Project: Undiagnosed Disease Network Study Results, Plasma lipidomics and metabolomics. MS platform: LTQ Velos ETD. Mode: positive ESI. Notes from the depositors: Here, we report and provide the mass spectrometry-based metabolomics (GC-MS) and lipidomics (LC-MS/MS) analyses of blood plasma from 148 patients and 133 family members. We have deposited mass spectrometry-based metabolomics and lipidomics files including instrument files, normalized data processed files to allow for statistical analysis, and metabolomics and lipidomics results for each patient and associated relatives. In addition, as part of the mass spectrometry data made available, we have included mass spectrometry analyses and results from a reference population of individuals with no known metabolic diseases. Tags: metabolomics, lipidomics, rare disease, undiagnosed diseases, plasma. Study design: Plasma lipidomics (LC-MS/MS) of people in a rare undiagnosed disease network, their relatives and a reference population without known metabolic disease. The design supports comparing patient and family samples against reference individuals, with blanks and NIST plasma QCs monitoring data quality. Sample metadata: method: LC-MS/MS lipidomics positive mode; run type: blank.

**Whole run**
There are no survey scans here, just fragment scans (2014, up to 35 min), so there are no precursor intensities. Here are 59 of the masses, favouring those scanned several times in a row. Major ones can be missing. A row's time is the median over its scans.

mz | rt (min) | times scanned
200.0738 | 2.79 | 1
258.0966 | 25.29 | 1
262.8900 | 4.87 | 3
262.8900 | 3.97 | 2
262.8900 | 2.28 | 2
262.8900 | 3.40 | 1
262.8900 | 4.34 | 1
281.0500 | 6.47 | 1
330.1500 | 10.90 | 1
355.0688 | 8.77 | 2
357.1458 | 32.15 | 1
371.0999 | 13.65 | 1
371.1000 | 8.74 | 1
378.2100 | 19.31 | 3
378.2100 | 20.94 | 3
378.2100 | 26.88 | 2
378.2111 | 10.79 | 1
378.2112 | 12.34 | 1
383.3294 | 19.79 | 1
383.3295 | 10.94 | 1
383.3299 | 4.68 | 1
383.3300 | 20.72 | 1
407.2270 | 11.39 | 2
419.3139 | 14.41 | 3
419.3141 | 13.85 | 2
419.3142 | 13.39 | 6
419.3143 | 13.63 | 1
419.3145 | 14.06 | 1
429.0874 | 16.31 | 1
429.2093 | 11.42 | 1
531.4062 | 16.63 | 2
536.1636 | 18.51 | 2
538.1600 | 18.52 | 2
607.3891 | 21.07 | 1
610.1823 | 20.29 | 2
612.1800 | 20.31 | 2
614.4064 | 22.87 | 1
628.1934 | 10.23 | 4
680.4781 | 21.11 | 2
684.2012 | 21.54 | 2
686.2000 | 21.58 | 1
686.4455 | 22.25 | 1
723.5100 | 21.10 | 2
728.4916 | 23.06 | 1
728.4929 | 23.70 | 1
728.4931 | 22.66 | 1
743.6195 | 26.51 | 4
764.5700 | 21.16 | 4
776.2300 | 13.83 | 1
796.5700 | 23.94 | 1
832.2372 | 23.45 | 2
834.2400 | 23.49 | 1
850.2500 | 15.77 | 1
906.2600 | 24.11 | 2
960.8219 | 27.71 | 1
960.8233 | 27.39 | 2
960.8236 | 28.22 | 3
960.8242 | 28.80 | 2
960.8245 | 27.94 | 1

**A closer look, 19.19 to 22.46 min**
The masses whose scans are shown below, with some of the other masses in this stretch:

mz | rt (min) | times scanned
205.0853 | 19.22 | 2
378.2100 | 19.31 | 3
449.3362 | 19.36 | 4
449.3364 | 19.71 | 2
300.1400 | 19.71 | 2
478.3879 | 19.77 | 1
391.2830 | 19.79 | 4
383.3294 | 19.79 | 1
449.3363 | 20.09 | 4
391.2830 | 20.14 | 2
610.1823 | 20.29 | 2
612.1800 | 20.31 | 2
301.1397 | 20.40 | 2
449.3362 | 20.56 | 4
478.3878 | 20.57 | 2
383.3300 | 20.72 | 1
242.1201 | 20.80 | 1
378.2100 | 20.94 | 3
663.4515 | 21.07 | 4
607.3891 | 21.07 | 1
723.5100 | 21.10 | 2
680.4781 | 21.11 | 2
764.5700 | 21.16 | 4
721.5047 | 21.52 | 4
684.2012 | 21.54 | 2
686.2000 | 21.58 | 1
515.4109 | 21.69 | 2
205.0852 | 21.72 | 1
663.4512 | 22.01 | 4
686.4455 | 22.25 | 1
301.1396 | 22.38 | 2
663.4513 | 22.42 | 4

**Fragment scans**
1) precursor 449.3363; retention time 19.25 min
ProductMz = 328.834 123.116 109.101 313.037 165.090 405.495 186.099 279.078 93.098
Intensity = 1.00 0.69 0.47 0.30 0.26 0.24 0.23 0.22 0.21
By mass alone: 123.116 C9H15+, 109.101 C8H13+.

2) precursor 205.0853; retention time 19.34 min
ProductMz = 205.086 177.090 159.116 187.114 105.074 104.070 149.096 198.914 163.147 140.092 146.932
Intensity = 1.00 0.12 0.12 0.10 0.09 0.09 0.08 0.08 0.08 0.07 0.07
Best ion formula, uncertain: C12H13O3+.

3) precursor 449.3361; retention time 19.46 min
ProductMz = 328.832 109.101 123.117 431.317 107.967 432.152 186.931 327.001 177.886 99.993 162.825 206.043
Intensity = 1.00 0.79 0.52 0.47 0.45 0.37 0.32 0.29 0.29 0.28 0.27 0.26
Best ion formula, uncertain: C26H45N2O4+. This scan alone may not settle the call.

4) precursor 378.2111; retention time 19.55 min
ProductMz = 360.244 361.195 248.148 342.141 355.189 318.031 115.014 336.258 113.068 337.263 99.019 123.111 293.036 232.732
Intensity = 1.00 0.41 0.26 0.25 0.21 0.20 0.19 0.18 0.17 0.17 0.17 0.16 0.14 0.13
Best ion formula, uncertain: C17H32NO8+. This scan alone may not settle the call. Some main peaks are unassigned, so the spectrum may be mixed.

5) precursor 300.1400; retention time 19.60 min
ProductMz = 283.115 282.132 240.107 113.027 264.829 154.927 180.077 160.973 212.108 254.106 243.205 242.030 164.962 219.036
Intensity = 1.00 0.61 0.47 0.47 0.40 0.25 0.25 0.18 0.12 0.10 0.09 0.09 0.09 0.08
Best ion formula, uncertain: C10H18N7O4+.
Peaks: 283.115 C10H15N6O4+ (loss of NH3); 282.132 C10H16N7O3+ (loss of H2O); 240.107 C9H14N5O3+ (loss of CH4N2O); 180.077 C8H10N3O2+

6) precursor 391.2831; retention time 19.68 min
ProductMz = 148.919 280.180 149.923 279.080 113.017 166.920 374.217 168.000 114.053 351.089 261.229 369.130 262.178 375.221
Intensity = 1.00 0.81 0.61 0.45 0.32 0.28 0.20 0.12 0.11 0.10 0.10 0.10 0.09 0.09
Best ion formula, uncertain: C24H39O4+. This scan alone may not settle the call. Some main peaks are unassigned, so the spectrum may be mixed.

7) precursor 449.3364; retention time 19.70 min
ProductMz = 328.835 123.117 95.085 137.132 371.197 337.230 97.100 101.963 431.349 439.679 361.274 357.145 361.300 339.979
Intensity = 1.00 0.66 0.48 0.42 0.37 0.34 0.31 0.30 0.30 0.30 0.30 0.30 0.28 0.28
Best ion formula, uncertain: C26H45N2O4+. This scan alone may not settle the call.

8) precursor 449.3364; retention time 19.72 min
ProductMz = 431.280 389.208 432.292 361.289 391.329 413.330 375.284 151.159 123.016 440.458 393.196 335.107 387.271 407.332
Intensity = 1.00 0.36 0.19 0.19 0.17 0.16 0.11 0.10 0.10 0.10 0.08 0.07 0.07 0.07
Best ion formula, uncertain: C26H45N2O4+. This scan alone may not settle the call. Some main peaks are unassigned, so the spectrum may be mixed.

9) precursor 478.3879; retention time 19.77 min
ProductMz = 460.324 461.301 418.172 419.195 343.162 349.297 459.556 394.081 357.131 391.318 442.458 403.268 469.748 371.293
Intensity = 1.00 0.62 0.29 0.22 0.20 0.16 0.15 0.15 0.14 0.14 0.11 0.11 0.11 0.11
Best ion formula, uncertain: C29H52NO4+. This scan alone may not settle the call. Some main peaks are unassigned, so the spectrum may be mixed.

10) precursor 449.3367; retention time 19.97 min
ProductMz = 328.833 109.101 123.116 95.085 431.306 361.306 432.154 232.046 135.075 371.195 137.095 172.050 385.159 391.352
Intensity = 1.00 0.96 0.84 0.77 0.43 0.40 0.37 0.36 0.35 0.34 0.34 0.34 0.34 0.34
Best ion formula, uncertain: C26H45N2O4+. This scan alone may not settle the call.

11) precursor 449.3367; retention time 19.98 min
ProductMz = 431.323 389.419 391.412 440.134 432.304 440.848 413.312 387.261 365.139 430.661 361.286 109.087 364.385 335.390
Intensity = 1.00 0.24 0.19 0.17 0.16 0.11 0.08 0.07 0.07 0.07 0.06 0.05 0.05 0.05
Best ion formula, uncertain: C26H45N2O4+.

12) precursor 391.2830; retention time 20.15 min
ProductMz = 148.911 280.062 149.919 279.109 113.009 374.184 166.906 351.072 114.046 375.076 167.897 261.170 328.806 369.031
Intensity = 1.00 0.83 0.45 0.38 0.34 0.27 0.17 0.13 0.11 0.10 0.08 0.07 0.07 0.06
Best ion formula, uncertain: C24H39O4+. This scan alone may not settle the call. Some main peaks are unassigned, so the spectrum may be mixed.

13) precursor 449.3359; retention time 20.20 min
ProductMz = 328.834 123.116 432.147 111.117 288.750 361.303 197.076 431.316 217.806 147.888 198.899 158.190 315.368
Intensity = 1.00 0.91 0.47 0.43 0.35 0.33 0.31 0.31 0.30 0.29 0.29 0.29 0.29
Best ion formula, uncertain: C26H45N2O4+. This scan alone may not settle the call.

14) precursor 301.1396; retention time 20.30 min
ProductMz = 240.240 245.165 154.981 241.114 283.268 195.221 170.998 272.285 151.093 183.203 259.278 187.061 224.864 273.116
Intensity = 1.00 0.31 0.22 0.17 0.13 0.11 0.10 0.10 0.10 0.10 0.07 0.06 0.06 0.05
The ion is C16H22NaO4+. This ion alone may not settle the call.

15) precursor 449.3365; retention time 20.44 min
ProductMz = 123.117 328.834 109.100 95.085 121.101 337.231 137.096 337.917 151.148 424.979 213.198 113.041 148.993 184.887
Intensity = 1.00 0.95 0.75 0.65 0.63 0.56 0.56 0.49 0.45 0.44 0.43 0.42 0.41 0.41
Best ion formula, uncertain: C26H45N2O4+.

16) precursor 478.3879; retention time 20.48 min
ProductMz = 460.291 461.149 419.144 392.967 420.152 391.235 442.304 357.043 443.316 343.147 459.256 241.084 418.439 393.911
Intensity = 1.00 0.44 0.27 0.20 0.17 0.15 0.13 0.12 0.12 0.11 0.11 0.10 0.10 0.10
Best ion formula, uncertain: C29H52NO4+. This scan alone may not settle the call. Some main peaks are unassigned, so the spectrum may be mixed.

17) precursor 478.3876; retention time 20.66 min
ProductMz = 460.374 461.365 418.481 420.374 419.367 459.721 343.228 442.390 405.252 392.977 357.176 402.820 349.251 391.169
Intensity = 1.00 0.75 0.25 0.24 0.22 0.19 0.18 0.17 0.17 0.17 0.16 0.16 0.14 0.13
Best ion formula, uncertain: C29H52NO4+. Some main peaks are unassigned, so the spectrum may be mixed.

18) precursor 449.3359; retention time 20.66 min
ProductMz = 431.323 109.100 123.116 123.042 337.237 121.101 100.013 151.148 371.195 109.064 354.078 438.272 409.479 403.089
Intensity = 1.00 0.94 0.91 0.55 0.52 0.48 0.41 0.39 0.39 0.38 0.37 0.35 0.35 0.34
Best ion formula, uncertain: C26H45N2O4+.

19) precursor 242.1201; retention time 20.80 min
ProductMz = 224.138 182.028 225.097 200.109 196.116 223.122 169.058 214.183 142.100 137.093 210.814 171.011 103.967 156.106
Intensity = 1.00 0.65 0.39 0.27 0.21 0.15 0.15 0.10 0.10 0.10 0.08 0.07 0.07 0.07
Neutral losses: C2H2O to 200.109, CH2O2 to 196.116.

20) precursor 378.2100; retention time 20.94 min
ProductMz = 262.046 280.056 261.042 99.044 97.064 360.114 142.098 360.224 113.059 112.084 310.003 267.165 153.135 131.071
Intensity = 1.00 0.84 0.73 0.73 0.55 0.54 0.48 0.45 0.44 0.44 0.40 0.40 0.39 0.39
Best ion formula, uncertain: C17H32NO8+. This scan alone may not settle the call.

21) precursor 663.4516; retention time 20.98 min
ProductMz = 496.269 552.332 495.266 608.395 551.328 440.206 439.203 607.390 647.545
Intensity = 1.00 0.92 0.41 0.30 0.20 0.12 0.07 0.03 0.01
Likely Tris(2,4-di-tert-butylphenyl)phosphate, CC(C)(C)c1ccc(OP(=O)(Oc2ccc(C(C)(C)C)cc2C(C)(C)C)Oc2ccc(C(C)(C)C)cc2C(C)(C)C)c(C(C)(C)C)c1 (C42H63O4P, [M+H]+).

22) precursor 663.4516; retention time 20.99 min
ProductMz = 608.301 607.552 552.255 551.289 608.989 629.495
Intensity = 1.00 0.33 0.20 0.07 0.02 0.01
The ion is C42H64O4P+. This scan alone may not settle the call. Some main peaks are unassigned, so the spectrum may be mixed.

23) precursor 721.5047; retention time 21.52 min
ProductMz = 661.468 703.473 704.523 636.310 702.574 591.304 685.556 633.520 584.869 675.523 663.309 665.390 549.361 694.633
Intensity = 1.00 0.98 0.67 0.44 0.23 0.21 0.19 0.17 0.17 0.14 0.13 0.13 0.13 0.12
Best ion formula, uncertain: C38H73O12+. This scan alone may not settle the call.

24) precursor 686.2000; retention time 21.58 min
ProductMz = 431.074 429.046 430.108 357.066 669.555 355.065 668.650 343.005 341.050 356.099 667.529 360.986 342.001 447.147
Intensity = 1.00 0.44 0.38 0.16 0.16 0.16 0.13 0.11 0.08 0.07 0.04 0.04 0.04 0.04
Likely siloxane background ion. This scan alone may not settle the call.

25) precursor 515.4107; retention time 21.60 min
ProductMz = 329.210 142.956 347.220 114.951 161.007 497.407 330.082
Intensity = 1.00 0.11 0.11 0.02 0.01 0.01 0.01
Best ion formula, uncertain: C33H55O4+.
Peaks: 347.220 C21H31O4+; 329.210 C21H29O3+

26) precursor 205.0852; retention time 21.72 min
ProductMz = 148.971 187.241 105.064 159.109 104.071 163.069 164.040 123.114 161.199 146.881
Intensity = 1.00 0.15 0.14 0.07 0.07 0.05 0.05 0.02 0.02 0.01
Best ion formula, uncertain: C12H13O3+. This scan alone may not settle the call. Some main peaks are unassigned, so the spectrum may be mixed.

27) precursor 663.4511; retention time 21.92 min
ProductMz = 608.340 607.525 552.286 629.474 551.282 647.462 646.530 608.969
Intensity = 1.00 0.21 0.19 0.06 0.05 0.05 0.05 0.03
The ion is C42H64O4P+. This scan alone may not settle the call. Some main peaks are unassigned, so the spectrum may be mixed.

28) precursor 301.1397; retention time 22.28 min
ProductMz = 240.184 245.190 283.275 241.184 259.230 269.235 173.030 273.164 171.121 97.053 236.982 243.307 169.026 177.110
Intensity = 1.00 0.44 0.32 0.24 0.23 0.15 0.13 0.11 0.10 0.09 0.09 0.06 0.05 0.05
The ion is C16H22NaO4+. This ion alone may not settle the call.

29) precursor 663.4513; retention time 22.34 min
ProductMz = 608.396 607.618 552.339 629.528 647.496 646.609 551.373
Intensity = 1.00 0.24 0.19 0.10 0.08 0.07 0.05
Likely Tris(2,4-di-tert-butylphenyl)phosphate, CC(C)(C)c1ccc(OP(=O)(Oc2ccc(C(C)(C)C)cc2C(C)(C)C)Oc2ccc(C(C)(C)C)cc2C(C)(C)C)c(C(C)(C)C)c1 (C42H63O4P, [M+H]+). Class: Organic phosphoric acids and derivatives. This scan alone may not settle the call.
Peaks: 608.396 C38H57O4P+•; 552.339 C34H49O4P+•
Possible structures for C42H63O4P [M+H]+ (probability): Tris(2,4-di-tert-butylphenyl)phosphate, CC(C)(C)c1ccc(OP(=O)(Oc2ccc(C(C)(C)C)cc2C(C)(C)C)Oc2ccc(C(C)(C)C)cc2C(C)(C)C)c(C(C)(C)C)c1 77%; something else 23%

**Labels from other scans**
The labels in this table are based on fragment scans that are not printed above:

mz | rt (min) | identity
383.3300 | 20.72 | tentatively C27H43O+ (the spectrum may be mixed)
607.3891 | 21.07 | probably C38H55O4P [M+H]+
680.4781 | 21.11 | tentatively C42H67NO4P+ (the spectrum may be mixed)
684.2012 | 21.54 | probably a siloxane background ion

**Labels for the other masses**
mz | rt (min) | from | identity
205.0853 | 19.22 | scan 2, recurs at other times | tentatively C12H13O3+ (perhaps background, or a peak's tail)
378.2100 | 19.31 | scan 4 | tentatively C17H32NO8+ (the spectrum may be mixed)
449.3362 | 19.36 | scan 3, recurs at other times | tentatively C26H45N2O4+ (perhaps background, or a peak's tail)
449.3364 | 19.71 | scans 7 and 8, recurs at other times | tentatively C26H45N2O4+ (perhaps background, or a peak's tail)
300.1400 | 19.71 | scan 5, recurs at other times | tentatively C10H18N7O4+ (perhaps background, or a peak's tail)
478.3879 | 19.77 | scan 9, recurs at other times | tentatively C29H52NO4+ (the spectrum may be mixed) (perhaps background, or a peak's tail)
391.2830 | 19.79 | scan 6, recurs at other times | tentatively C24H39O4+ (the spectrum may be mixed) (perhaps background, or a peak's tail)
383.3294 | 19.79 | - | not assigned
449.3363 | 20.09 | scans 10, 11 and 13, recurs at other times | tentatively C26H45N2O4+ (perhaps background, or a peak's tail)
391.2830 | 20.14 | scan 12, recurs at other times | tentatively C24H39O4+ (the spectrum may be mixed) (perhaps background, or a peak's tail)
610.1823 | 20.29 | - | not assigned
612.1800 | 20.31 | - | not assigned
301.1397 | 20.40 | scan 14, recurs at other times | probably C16H22NaO4+ (perhaps background, or a peak's tail)
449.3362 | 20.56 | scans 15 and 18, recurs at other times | tentatively C26H45N2O4+ (perhaps background, or a peak's tail)
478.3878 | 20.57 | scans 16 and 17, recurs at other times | tentatively C29H52NO4+ (the spectrum may be mixed) (perhaps background, or a peak's tail)
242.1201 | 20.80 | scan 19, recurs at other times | not assigned (perhaps background, or a peak's tail)
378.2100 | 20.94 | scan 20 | tentatively C17H32NO8+
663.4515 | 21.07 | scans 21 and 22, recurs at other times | likely Tris(2,4-di-tert-butylphenyl)phosphate, C42H63O4P [M+H]+, usually a lab contaminant (perhaps background, or a peak's tail)
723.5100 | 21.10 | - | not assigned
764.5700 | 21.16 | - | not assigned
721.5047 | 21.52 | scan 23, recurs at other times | tentatively C38H73O12+ (perhaps background, or a peak's tail)
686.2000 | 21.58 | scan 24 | probably a siloxane background ion
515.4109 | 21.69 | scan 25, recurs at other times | tentatively C33H55O4+ (perhaps background, or a peak's tail)
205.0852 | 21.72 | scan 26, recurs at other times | tentatively C12H13O3+ (the spectrum may be mixed) (perhaps background, or a peak's tail)
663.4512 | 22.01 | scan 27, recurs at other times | probably C42H64O4P+ (the spectrum may be mixed) (perhaps background, or a peak's tail)
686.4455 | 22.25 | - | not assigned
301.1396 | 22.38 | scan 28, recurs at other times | probably C16H22NaO4+ (perhaps background, or a peak's tail)
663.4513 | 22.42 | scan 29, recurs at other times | likely Tris(2,4-di-tert-butylphenyl)phosphate, C42H63O4P [M+H]+, usually a lab contaminant (perhaps background, or a peak's tail)